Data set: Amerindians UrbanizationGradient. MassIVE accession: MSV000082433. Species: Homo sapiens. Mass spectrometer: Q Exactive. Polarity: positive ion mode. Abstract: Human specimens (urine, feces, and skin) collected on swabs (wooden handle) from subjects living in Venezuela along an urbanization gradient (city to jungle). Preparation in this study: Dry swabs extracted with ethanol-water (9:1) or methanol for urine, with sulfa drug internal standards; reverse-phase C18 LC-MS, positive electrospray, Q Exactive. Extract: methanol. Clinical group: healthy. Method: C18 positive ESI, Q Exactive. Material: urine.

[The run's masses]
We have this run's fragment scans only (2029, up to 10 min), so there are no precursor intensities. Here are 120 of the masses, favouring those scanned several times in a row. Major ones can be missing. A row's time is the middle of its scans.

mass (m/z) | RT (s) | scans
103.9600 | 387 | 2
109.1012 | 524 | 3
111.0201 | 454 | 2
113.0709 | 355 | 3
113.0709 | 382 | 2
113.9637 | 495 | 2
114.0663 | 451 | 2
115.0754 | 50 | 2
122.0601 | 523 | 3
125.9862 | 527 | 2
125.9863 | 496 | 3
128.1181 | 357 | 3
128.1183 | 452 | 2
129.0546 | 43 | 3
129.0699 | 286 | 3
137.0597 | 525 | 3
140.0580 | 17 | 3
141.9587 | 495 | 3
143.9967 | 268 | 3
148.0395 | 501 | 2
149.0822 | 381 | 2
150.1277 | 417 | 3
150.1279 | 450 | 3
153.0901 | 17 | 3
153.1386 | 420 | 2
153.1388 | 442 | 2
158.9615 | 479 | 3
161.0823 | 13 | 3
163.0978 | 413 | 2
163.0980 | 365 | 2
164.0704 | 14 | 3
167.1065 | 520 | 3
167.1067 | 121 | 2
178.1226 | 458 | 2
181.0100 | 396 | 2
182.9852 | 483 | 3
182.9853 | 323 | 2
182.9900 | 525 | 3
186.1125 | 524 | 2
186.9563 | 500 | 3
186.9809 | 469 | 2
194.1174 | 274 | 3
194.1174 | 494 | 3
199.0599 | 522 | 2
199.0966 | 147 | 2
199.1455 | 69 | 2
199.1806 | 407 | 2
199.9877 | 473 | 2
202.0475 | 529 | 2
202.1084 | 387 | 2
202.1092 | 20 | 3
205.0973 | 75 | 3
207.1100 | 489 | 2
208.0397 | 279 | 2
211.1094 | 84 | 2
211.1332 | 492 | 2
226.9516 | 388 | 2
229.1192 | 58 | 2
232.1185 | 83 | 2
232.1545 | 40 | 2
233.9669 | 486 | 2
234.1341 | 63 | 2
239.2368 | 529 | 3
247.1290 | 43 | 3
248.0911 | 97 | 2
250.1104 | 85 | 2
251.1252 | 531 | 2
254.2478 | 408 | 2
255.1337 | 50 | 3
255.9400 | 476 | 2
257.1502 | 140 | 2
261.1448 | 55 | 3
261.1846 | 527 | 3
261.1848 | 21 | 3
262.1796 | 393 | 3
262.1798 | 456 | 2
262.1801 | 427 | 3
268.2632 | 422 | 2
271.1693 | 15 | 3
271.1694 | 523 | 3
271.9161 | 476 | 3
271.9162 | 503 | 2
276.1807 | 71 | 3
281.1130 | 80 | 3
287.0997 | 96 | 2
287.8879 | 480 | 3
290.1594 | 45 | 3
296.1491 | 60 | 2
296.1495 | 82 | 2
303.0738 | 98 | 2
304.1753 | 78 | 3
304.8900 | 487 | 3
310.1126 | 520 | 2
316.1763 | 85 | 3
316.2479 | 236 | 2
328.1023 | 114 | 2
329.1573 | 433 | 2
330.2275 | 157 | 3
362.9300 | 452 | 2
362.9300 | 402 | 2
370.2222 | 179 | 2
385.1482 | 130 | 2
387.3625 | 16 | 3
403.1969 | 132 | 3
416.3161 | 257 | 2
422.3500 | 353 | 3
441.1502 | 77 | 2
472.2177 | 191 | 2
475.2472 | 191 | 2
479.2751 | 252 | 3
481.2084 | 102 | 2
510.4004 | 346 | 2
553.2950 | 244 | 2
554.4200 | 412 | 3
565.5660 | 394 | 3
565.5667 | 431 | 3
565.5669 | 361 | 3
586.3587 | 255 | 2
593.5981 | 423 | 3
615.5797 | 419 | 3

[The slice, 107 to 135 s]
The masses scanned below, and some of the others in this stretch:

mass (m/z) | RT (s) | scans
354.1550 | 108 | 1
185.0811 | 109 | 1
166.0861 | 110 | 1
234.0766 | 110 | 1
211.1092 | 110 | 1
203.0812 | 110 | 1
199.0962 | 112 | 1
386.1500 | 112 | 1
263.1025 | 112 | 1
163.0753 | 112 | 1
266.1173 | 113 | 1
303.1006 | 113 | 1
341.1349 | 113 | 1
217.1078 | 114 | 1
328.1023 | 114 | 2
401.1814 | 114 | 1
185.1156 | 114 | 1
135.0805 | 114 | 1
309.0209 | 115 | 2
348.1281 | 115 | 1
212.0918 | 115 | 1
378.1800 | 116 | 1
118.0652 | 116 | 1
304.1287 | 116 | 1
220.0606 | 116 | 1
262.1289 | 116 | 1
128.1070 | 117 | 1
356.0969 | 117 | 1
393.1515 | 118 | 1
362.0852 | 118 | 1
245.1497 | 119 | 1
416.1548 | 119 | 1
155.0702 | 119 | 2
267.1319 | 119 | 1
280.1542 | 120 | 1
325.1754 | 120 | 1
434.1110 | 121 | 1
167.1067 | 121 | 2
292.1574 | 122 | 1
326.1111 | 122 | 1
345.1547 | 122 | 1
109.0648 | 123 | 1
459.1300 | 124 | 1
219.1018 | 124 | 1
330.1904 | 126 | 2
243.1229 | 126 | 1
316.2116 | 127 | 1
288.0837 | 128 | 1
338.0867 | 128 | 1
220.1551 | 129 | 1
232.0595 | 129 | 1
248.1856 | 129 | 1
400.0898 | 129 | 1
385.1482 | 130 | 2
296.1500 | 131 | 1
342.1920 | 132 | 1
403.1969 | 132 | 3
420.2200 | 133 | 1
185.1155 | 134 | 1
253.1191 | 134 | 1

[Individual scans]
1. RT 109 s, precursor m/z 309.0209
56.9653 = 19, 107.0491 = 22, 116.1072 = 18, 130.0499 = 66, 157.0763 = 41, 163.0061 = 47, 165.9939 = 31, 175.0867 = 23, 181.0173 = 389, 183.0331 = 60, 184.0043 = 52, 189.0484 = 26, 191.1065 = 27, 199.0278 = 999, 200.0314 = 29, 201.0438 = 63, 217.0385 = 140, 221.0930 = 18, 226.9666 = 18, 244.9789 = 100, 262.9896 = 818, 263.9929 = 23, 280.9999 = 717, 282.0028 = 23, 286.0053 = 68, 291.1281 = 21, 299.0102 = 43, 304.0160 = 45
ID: Likely calcium adduct ion: CaC11H13N2O4S+. (p = 0.67)

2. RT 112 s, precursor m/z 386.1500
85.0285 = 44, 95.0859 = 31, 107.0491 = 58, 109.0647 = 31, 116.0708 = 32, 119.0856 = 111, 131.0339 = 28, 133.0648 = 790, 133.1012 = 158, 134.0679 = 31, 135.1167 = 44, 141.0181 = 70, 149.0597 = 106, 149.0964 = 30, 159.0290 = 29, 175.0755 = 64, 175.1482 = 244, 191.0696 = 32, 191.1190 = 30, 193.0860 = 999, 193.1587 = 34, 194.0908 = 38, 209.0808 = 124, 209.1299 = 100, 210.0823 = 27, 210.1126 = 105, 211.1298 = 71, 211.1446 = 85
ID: Low-mass fragments fit 133.1012 C10H13+, 119.0856 C9H11+, 107.0491 C7H7O+.

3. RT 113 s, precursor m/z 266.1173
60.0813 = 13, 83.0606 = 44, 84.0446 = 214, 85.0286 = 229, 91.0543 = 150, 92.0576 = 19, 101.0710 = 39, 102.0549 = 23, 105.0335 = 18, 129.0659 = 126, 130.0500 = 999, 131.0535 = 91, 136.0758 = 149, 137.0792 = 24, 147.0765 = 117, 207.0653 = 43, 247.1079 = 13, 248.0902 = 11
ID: Tentative composition C17H16NO2+. This ion alone may not settle the call. Much of the strong signal is not assigned to this ion.

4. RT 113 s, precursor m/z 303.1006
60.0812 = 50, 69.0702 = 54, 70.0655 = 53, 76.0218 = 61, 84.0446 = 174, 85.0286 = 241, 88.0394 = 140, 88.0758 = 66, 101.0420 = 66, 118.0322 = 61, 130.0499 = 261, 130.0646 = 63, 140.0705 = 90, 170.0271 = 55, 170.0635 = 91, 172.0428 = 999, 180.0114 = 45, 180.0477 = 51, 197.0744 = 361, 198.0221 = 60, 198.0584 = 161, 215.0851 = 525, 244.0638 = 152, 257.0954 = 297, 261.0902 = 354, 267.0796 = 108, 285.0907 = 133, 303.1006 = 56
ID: Likely formula C12H18N2O5S ([M+H]+, ion C12H19N2O5S+). (p = 0.86). Class: Carboxylic acids and derivatives.
Peak formulas, by exact mass:
- 303.1006 C12H19N2O5S+ (precursor)
- 285.0907 C12H17N2O4S+ (H2O lost)
- 267.0796 C12H15N2O3S+ (2 H2O lost)
- 261.0902 C10H17N2O4S+ (C2H2O lost)
- 257.0954 C11H17N2O3S+ (CH2O2 lost)
- 244.0638 C10H14NO4S+ (C2H5NO lost)
- 215.0851 C9H15N2O2S+ (C3H4O3 lost)
- 198.0584 C9H12NO2S+
- 198.0221 C8H8NO3S+
- 197.0744 C9H13N2OS+
- 180.0477 C9H10NOS+
- 172.0428 C7H10NO2S+
- 170.0635 C8H12NOS+
- 170.0271 C7H8NO2S+
- 140.0705 C7H10NO2+
- 130.0646 C9H8N+
- 130.0499 C5H8NO3+
- 118.0322 C4H8NOS+
- 101.0420 C5H9S+
- 88.0758 C4H10NO+
- 88.0394 C3H6NO2+
- 85.0286 C4H5O2+
- 84.0446 C4H6NO+
- 76.0218 C2H6NS+
- 70.0655 C4H8N+
- 69.0702 C5H9+
- 60.0812 C3H10N+

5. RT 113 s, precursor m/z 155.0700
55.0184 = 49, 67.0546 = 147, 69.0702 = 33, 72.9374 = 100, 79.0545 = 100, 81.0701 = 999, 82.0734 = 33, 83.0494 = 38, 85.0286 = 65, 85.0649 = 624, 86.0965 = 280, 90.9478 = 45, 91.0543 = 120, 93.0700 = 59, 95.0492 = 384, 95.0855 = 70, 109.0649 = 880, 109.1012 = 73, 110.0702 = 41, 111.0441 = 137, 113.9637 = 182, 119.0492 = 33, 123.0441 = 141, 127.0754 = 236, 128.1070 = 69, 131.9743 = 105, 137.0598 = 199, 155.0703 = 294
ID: Losses from the precursor: CO to 127.0754, CH2O2 to 109.0649, C2H4O2 to 95.0492, C2H2O3 to 81.0701. Low-mass fragments fit 127.0754 C7H11O2+, 123.0441 C7H7O2+, 111.0441 C6H7O2+, 109.0649 C7H9O+, 95.0855 C7H11+, 95.0492 C6H7O+, 93.0700 C7H9+, 91.0543 C7H7+, 85.0649 C5H9O+, 85.0286 C4H5O2+, 81.0701 C6H9+, 79.0545 C6H7+, 67.0546 C5H7+.

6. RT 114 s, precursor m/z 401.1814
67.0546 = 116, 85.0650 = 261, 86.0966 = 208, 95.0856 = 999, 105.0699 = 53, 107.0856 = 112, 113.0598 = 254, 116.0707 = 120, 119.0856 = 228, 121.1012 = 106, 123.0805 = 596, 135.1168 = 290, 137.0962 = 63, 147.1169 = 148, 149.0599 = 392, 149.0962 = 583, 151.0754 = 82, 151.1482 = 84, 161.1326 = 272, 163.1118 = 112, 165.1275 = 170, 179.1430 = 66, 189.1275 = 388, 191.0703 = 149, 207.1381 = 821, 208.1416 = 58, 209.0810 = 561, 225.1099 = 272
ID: Ranked ion formulas (unconfirmed): C20H25N4O5+ 0.28. Low-mass fragments fit 165.1275 C11H17O+, 163.1118 C11H15O+, 161.1326 C12H17+, 151.1482 C11H19+, 149.0962 C10H13O+, 147.1169 C11H15+, 137.0962 C9H13O+, 135.1168 C10H15+, 123.0805 C8H11O+, 121.1012 C9H13+, 119.0856 C9H11+, 116.0707 C5H10NO2+, 113.0598 C6H9O2+, 107.0856 C8H11+, 105.0699 C8H9+, 95.0856 C7H11+, 86.0966 C5H12N+, 85.0650 C5H9O+, 67.0546 C5H7+.

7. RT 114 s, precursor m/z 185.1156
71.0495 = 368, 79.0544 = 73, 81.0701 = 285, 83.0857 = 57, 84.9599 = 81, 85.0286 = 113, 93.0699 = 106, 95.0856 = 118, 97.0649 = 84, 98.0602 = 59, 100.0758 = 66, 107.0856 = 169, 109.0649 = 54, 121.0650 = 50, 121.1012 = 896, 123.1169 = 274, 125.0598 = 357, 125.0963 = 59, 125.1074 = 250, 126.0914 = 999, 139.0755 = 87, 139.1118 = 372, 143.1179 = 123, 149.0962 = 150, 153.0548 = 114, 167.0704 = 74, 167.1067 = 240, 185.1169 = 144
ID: The ion is C10H17O3+. (p = 0.91).
Peak formulas, by exact mass:
- 185.1169 C10H17O3+ (precursor)
- 167.1067 C10H15O2+ (H2O lost)
- 149.0962 C10H13O+ (2 H2O lost)
- 139.1118 C9H15O+ (CH2O2 lost)
- 139.0755 C8H11O2+ (C2H6O lost)
- 125.0963 C8H13O+ (C2H4O2 lost)
- 125.0598 C7H9O2+ (C3H8O lost)
- 123.1169 C9H15+ (CH2O3 lost)
- 121.1012 C9H13+ (CH2O2 + H2O lost)
- 121.0650 C8H9O+
- 109.0649 C7H9O+ (C3H8O2 lost)
- 107.0856 C8H11+ (C2H6O3 lost)
- 97.0649 C6H9O+ (C4H8O2 lost)
- 95.0856 C7H11+ (C3H6O3 lost)
- 93.0699 C7H9+ (C3H8O3 lost)
- 85.0286 C4H5O2+
- 83.0857 C6H11+
- 81.0701 C6H9+
- 79.0544 C6H7+
- 71.0495 C4H7O+

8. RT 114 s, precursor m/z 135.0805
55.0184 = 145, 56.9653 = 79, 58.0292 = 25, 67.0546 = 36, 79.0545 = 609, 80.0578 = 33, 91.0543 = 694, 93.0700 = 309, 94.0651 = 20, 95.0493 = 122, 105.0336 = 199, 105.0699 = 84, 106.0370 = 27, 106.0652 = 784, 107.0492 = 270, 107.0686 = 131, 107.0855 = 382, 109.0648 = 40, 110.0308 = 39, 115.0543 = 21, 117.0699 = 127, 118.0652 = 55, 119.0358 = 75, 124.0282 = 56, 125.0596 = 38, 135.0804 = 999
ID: The ion is C9H11O+. (p = 1.00).
Peak formulas, by exact mass:
- 135.0804 C9H11O+ (precursor)
- 117.0699 C9H9+ (H2O lost)
- 109.0648 C7H9O+ (C2H2 lost)
- 107.0855 C8H11+ (CO lost)
- 107.0492 C7H7O+ (C2H4 lost)
- 105.0699 C8H9+ (CH2O lost)
- 105.0336 C7H5O+ (C2H6 lost)
- 95.0493 C6H7O+ (C3H4 lost)
- 93.0700 C7H9+ (C2H2O lost)
- 91.0543 C7H7+ (C2H4O lost)
- 79.0545 C6H7+ (C3H4O lost)
- 67.0546 C5H7+ (C4H4O lost)
- 55.0184 C3H3O+ (C6H8 lost)

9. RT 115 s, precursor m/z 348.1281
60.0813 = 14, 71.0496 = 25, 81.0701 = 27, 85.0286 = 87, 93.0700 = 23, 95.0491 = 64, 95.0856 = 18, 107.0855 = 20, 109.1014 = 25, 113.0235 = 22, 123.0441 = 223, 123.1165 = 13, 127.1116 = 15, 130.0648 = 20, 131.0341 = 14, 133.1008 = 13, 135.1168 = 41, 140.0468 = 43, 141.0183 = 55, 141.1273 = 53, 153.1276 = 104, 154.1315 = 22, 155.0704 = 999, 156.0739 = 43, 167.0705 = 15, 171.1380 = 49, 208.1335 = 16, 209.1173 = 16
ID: Likely formula C14H18O9 ([M+NH4]+, ion C14H22NO9+). (p = 0.97).
Peak formulas, by exact mass:
- 171.1380 C10H19O2+
- 155.0704 C8H11O3+
- 153.1276 C10H17O+
- 141.1273 C9H17O+
- 141.0183 C6H5O4+
- 135.1168 C10H15+
- 123.0441 C7H7O2+
- 95.0491 C6H7O+
- 85.0286 C4H5O2+

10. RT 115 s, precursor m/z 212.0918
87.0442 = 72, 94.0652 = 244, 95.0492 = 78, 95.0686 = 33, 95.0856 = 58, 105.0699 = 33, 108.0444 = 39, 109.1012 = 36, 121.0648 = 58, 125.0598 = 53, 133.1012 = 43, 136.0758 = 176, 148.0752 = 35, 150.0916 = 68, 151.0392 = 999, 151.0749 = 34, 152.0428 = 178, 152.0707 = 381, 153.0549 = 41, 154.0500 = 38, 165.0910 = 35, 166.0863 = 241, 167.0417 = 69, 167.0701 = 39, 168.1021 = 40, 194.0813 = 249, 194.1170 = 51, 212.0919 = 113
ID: Likely formula C10H13NO4 ([M+H]+, ion C10H14NO4+). (p = 0.84).
Peak formulas, by exact mass:
- 212.0919 C10H14NO4+ (precursor)
- 194.0813 C10H12NO3+ (H2O lost)
- 166.0863 C9H12NO2+ (CH2O2 lost)
- 153.0549 C8H9O3+ (C2H5NO lost)
- 152.0707 C8H10NO2+ (C2H4O2 lost)
- 151.0392 C8H7O3+ (C2H7NO lost)
- 150.0916 C9H12NO+ (CH2O3 lost)
- 136.0758 C8H10NO+ (C2H4O3 lost)
- 125.0598 C7H9O2+ (C3H5NO2 lost)
- 121.0648 C8H9O+ (C2H5NO3 lost)
- 95.0856 C7H11+
- 95.0492 C6H7O+
- 94.0652 C6H8N+
- 87.0442 C4H7O2+
Ranked candidates for C10H13NO4 [M+H]+:
- 2-aminoethyl 4-hydroxy-3-methoxybenzoate, COc1cc(C(=O)OCCN)ccc1O, p=0.16
- COc1ccc(O)c(C(=O)OCCN)c1 (in silico), p=0.03
- not listed, p=0.81

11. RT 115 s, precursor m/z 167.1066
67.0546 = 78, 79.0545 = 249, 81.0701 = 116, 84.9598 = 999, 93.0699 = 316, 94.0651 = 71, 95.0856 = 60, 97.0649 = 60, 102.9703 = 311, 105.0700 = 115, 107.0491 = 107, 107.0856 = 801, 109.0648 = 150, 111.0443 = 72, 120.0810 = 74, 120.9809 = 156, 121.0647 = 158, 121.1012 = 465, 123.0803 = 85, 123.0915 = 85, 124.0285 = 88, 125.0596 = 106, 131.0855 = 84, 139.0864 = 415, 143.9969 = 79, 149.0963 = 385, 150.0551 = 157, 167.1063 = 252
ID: The ion is C10H15O2+. (p = 1.00).
Peak formulas, by exact mass:
- 167.1063 C10H15O2+ (precursor)
- 149.0963 C10H13O+ (H2O lost)
- 131.0855 C10H11+ (2 H2O lost)
- 125.0596 C7H9O2+ (C3H6 lost)
- 123.0803 C8H11O+ (C2H4O lost)
- 121.1012 C9H13+ (CH2O2 lost)
- 121.0647 C8H9O+ (C2H6O lost)
- 111.0443 C6H7O2+ (C4H8 lost)
- 109.0648 C7H9O+ (C3H6O lost)
- 107.0856 C8H11+ (C2H4O2 lost)
- 107.0491 C7H7O+ (C3H8O lost)
- 105.0700 C8H9+ (C2H6O2 lost)
- 97.0649 C6H9O+ (C4H6O lost)
- 95.0856 C7H11+ (C3H4O2 lost)
- 93.0699 C7H9+ (C3H6O2 lost)
- 81.0701 C6H9+ (C4H6O2 lost)
- 79.0545 C6H7+ (C4H8O2 lost)
- 67.0546 C5H7+

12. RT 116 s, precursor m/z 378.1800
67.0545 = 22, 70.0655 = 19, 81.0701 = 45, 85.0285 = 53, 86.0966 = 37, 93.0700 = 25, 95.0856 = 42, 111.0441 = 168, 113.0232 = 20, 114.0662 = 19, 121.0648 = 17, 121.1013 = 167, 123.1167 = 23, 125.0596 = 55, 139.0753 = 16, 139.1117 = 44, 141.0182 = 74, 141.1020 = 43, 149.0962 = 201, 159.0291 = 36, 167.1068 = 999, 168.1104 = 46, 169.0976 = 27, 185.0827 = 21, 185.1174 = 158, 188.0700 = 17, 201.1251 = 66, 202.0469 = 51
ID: Low-mass fragments fit 149.0962 C10H13O+, 125.0596 C7H9O2+, 121.1013 C9H13+, 111.0441 C6H7O2+, 85.0285 C4H5O2+.

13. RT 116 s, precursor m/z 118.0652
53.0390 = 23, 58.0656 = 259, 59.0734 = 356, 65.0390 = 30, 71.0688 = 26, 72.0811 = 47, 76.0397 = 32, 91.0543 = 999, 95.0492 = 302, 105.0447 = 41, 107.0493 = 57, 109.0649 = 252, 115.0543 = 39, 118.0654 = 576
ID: The ion is C8H8N+.

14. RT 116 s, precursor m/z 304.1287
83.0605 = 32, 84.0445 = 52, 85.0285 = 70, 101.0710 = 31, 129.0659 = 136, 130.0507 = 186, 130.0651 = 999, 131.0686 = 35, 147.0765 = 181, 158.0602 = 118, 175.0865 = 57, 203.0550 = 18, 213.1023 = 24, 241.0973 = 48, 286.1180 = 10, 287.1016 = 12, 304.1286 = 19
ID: Likely indol-3-ylacetylglutamine, NC(=O)CCC(NC(=O)Cc1c[nH]c2ccccc12)C(=O)O (C15H17N3O4, [M+H]+). (p = 0.72). Class: Carboxylic acids and derivatives.
Peak formulas, by exact mass:
- 304.1286 C15H18N3O4+ (precursor)
- 241.0973 C14H13N2O2+ (CH5NO2 lost)
- 175.0865 C10H11N2O+
- 158.0602 C10H8NO+
- 147.0765 C5H11N2O3+
- 130.0651 C9H8N+ indolylmethyl (quinolinium)
- 130.0507 C5H8NO3+
- 129.0659 C5H9N2O2+
- 85.0285 C4H5O2+
- 84.0445 C4H6NO+
Ranked candidates for C15H17N3O4 [M+H]+:
- indol-3-ylacetylglutamine, NC(=O)CCC(NC(=O)Cc1c[nH]c2ccccc12)C(=O)O, p=0.72
- not listed, p=0.28

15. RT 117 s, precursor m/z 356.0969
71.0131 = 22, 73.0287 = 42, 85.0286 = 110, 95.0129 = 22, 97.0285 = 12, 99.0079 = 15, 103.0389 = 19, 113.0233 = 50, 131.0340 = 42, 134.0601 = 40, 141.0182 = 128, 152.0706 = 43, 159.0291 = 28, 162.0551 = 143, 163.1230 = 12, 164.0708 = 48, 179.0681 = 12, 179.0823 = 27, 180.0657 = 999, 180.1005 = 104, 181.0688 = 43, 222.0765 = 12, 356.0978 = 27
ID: Likely formula C15H17NO9 ([M+H]+, ion C15H18NO9+). (p = 0.83). Class: Organooxygen compounds.
Peak formulas, by exact mass:
- 356.0978 C15H18NO9+ (precursor)
- 180.0657 C9H10NO3+
- 164.0708 C9H10NO2+
- 162.0551 C9H8NO2+
- 152.0706 C8H10NO2+
- 141.0182 C6H5O4+
- 131.0340 C5H7O4+
- 113.0233 C5H5O3+
- 85.0286 C4H5O2+
- 73.0287 C3H5O2+

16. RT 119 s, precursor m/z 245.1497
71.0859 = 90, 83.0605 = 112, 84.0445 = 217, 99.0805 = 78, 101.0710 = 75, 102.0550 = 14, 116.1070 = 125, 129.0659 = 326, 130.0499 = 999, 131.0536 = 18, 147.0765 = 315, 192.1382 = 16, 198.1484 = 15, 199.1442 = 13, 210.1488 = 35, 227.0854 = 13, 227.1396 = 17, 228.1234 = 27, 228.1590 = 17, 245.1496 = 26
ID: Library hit: CCCCCC(=O)NC(CCC(N)=O)C(=O)O; C11H20N2O4; [M+H]+.
Peak formulas, by exact mass:
- 245.1496 C11H21N2O4+ (precursor)
- 228.1234 C11H18NO4+ (NH3 lost)
- 227.1396 C11H19N2O3+ (H2O lost)
- 199.1442 C10H19N2O2+ (CH2O2 lost)
- 147.0765 C5H11N2O3+ (C6H10O lost)
- 130.0499 C5H8NO3+
- 129.0659 C5H9N2O2+
- 116.1070 C6H14NO+
- 102.0550 C4H8NO2+
- 101.0710 C4H9N2O+
- 99.0805 C6H11O+
- 84.0445 C4H6NO+
- 83.0605 C4H7N2+
- 71.0859 C5H11+

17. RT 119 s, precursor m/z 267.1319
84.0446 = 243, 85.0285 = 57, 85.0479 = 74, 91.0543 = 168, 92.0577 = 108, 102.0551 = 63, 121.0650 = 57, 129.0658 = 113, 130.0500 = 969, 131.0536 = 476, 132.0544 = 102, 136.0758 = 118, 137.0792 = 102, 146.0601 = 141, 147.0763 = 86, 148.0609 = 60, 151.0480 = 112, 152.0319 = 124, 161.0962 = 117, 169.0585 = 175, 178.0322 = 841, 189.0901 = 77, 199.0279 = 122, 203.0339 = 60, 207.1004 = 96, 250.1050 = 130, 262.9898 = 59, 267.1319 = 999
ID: Comes out with scan 16, and together they fit one molecule, C11H20N2O4, as [M+H]+ there and [M+Na]+ here. That would make the ion C11H20N2NaO4+.
Peak formulas, by exact mass:
- 267.1319 C11H20N2NaO4+ (precursor)
- 250.1050 C11H17NNaO4+ (NH3 lost)
- 169.0585 C5H10N2NaO3+ (C6H10O lost)
- 152.0319 C5H7NNaO3+
- 151.0480 C5H8N2NaO2+
- 148.0609 C5H10NO4+
- 147.0763 C5H11N2O3+
- 146.0601 C9H8NO+
- 136.0758 C8H10NO+
- 130.0500 C5H8NO3+
- 129.0658 C5H9N2O2+
- 121.0650 C8H9O+
- 102.0551 C4H8NO2+
- 91.0543 C7H7+
- 85.0285 C4H5O2+
- 84.0446 C4H6NO+
Ranked candidates for C11H20N2O4 [M+Na]+:
- hexanoylglutamine, CCCCCC(=O)NC(CCC(N)=O)C(=O)O, p=0.11
- isocaproylglutamine, CC(C)CCC(=O)NC(CCC(N)=O)C(=O)O, p=0.05
- not listed, p=0.84

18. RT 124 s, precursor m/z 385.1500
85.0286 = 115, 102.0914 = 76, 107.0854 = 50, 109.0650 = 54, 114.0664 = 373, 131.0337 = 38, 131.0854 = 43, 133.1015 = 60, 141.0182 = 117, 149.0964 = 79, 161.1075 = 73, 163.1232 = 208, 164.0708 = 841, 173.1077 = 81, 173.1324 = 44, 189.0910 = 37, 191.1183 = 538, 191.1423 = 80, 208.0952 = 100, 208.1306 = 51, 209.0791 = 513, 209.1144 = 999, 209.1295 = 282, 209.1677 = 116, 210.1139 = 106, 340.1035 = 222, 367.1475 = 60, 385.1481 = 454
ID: Low-mass fragments fit 173.1077 C11H13N2+, 163.1232 C10H15N2+, 161.1075 C10H13N2+, 149.0964 C10H13O+, 133.1015 C10H13+, 114.0664 C4H8N3O+, 109.0650 C7H9O+, 102.0914 C5H12NO+, 85.0286 C4H5O2+.

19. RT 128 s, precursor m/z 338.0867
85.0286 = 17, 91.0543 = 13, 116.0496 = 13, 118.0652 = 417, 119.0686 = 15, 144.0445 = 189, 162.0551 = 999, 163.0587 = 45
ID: The ion is C15H16NO8+. (p = 1.00).
Peak formulas, by exact mass:
- 162.0551 C9H8NO2+
- 144.0445 C9H6NO+
- 118.0652 C8H8N+

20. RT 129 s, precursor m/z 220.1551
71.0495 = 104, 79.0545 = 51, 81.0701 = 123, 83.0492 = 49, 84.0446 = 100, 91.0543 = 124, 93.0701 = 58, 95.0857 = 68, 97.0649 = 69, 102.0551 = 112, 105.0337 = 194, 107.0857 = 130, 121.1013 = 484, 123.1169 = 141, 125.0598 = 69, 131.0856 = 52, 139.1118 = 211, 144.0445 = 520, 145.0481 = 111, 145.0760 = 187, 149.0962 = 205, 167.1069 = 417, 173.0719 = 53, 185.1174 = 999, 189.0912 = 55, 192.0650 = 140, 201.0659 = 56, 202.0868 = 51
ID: Likely formula C10H18O4 ([M+NH4]+, ion C10H22NO4+). (p = 0.89).
Peak formulas, by exact mass:
- 185.1174 C10H17O3+ (H2O + NH3 lost)
- 167.1069 C10H15O2+ (2 H2O + NH3 lost)
- 149.0962 C10H13O+
- 139.1118 C9H15O+
- 131.0856 C10H11+
- 125.0598 C7H9O2+
- 123.1169 C9H15+
- 121.1013 C9H13+
- 107.0857 C8H11+
- 105.0337 C7H5O+
- 97.0649 C6H9O+
- 95.0857 C7H11+
- 93.0701 C7H9+
- 91.0543 C7H7+
- 83.0492 C5H7O+
- 81.0701 C6H9+
- 79.0545 C6H7+
- 71.0495 C4H7O+

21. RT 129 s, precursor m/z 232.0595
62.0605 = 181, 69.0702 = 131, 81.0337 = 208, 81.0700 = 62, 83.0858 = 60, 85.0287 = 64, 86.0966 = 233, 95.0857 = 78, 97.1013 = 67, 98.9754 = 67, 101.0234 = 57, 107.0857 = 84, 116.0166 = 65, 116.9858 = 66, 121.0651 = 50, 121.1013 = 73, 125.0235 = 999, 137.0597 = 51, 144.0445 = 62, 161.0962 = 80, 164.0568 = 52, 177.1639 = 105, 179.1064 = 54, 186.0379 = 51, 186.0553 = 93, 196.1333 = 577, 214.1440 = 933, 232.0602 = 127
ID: Low-mass fragments fit 164.0568 C6H6N5O+, 125.0235 C6H5O3+, 121.0651 C8H9O+, 107.0857 C8H11+, 101.0234 C4H5O3+, 85.0287 C4H5O2+, 81.0700 C6H9+, 81.0337 C5H5O+, 69.0702 C5H9+, 62.0605 C2H8NO+.

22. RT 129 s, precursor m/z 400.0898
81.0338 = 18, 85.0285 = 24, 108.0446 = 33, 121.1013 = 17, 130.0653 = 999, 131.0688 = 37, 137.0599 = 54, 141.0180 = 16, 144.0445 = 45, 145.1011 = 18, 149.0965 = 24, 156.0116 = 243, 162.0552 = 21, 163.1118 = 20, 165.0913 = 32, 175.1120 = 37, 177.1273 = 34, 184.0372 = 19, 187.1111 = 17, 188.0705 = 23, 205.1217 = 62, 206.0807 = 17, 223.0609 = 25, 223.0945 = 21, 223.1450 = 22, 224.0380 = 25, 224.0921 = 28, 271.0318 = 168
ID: Ranked ion formulas (unconfirmed): C13H22NO11S+ 0.22. Low-mass fragments fit 130.0653 C9H8N+.

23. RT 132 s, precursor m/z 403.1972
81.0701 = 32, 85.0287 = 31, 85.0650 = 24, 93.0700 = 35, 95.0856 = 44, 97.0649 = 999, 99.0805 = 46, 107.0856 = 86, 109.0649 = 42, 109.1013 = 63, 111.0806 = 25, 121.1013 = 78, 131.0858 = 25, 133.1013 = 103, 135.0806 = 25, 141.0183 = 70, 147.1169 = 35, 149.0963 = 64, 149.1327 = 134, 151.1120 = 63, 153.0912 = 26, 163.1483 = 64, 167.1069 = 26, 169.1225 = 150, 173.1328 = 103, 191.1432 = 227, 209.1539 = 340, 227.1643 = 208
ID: Likely formula C19H30O9 ([M+H]+, ion C19H31O9+). (p = 0.84).
Peak formulas, by exact mass:
- 227.1643 C13H23O3+
- 209.1539 C13H21O2+
- 191.1432 C13H19O+
- 173.1328 C13H17+
- 169.1225 C10H17O2+
- 163.1483 C12H19+
- 151.1120 C10H15O+
- 149.1327 C11H17+
- 149.0963 C10H13O+
- 141.0183 C6H5O4+
- 133.1013 C10H13+
- 121.1013 C9H13+
- 109.1013 C8H13+
- 109.0649 C7H9O+
- 107.0856 C8H11+
- 99.0805 C6H11O+
- 97.0649 C6H9O+
- 95.0856 C7H11+

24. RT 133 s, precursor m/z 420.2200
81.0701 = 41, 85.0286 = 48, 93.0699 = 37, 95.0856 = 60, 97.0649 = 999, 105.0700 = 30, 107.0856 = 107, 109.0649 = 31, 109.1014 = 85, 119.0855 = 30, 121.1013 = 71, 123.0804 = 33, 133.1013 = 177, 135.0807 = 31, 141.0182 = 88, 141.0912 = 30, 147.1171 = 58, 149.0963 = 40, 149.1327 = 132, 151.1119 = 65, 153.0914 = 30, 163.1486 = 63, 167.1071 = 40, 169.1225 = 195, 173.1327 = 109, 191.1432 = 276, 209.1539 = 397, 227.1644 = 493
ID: Likely formula C19H30O9 ([M+NH4]+, ion C19H34NO9+). (p = 0.90).
Peak formulas, by exact mass:
- 227.1644 C13H23O3+
- 209.1539 C13H21O2+
- 191.1432 C13H19O+
- 173.1327 C13H17+
- 169.1225 C10H17O2+
- 167.1071 C10H15O2+
- 163.1486 C12H19+
- 151.1119 C10H15O+
- 149.1327 C11H17+
- 147.1171 C11H15+
- 141.0182 C6H5O4+
- 133.1013 C10H13+
- 121.1013 C9H13+
- 109.1014 C8H13+
- 107.0856 C8H11+
- 97.0649 C6H9O+
- 95.0856 C7H11+
- 85.0286 C4H5O2+
- 81.0701 C6H9+

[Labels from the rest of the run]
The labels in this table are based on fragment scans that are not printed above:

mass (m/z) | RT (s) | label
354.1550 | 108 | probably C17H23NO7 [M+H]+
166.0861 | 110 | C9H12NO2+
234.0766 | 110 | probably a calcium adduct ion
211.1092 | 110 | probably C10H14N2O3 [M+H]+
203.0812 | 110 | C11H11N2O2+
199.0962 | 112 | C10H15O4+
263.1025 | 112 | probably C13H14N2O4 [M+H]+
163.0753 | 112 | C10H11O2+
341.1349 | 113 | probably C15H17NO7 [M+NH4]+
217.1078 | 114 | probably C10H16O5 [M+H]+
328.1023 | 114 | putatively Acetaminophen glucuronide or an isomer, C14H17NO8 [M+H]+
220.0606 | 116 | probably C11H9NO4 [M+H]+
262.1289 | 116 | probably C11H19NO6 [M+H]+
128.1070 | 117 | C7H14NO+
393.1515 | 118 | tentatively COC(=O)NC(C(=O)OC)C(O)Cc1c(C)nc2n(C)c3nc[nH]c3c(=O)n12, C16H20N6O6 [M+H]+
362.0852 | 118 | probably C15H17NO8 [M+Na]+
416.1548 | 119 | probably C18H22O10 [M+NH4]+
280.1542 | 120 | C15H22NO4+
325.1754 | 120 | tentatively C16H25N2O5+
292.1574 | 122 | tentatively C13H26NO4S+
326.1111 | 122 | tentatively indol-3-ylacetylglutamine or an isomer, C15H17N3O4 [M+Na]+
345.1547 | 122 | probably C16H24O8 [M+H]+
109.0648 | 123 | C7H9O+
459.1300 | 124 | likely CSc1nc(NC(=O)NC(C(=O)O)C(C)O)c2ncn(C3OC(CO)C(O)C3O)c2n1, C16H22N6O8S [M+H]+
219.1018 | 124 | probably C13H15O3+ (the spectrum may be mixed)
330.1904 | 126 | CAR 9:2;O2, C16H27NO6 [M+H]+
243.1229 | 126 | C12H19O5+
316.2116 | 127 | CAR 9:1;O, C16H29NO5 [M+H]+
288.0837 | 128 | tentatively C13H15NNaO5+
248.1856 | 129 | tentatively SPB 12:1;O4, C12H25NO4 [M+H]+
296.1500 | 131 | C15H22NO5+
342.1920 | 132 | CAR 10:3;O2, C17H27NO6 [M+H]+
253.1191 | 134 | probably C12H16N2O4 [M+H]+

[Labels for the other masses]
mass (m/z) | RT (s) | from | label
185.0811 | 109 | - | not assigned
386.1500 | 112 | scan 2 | not assigned
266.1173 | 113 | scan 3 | tentatively C17H16NO2+ (the spectrum may be mixed)
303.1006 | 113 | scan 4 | probably C12H18N2O5S [M+H]+
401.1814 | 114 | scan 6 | not assigned
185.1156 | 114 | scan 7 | C10H17O3+
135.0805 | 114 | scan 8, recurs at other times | C9H11O+ (perhaps background, or a peak's tail)
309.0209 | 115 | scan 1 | probably a calcium adduct ion
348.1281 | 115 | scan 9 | probably C14H18O9 [M+NH4]+
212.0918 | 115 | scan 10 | probably C10H13NO4 [M+H]+
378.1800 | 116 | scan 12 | not assigned
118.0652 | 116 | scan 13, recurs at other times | probably C8H8N+ (perhaps background, or a peak's tail)
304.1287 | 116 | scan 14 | likely indol-3-ylacetylglutamine, C15H17N3O4 [M+H]+
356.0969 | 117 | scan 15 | probably C15H17NO9 [M+H]+
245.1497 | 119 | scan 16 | putatively CCCCCC(=O)NC(CCC(N)=O)C(=O)O, C11H20N2O4 [M+H]+
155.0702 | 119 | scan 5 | not assigned
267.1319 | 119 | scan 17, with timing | probably [M+Na]+ of the molecule that gives 245.1497 (putatively CCCCCC(=O)NC(CCC(N)=O)C(=O)O)
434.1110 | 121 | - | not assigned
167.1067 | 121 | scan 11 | C10H15O2+
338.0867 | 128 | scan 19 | C15H16NO8+
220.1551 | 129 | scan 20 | probably C10H18O4 [M+NH4]+
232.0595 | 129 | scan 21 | not assigned
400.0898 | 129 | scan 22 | not assigned
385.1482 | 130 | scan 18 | not assigned
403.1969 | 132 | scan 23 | probably C19H30O9 [M+H]+
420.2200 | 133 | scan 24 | probably C19H30O9 [M+NH4]+
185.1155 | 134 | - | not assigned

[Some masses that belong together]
- At 119 s, 2 masses probably come from one molecule, putatively CCCCCC(=O)NC(CCC(N)=O)C(=O)O (C11H20N2O4): 245.1497 [M+H]+ and 267.1319 [M+Na]+.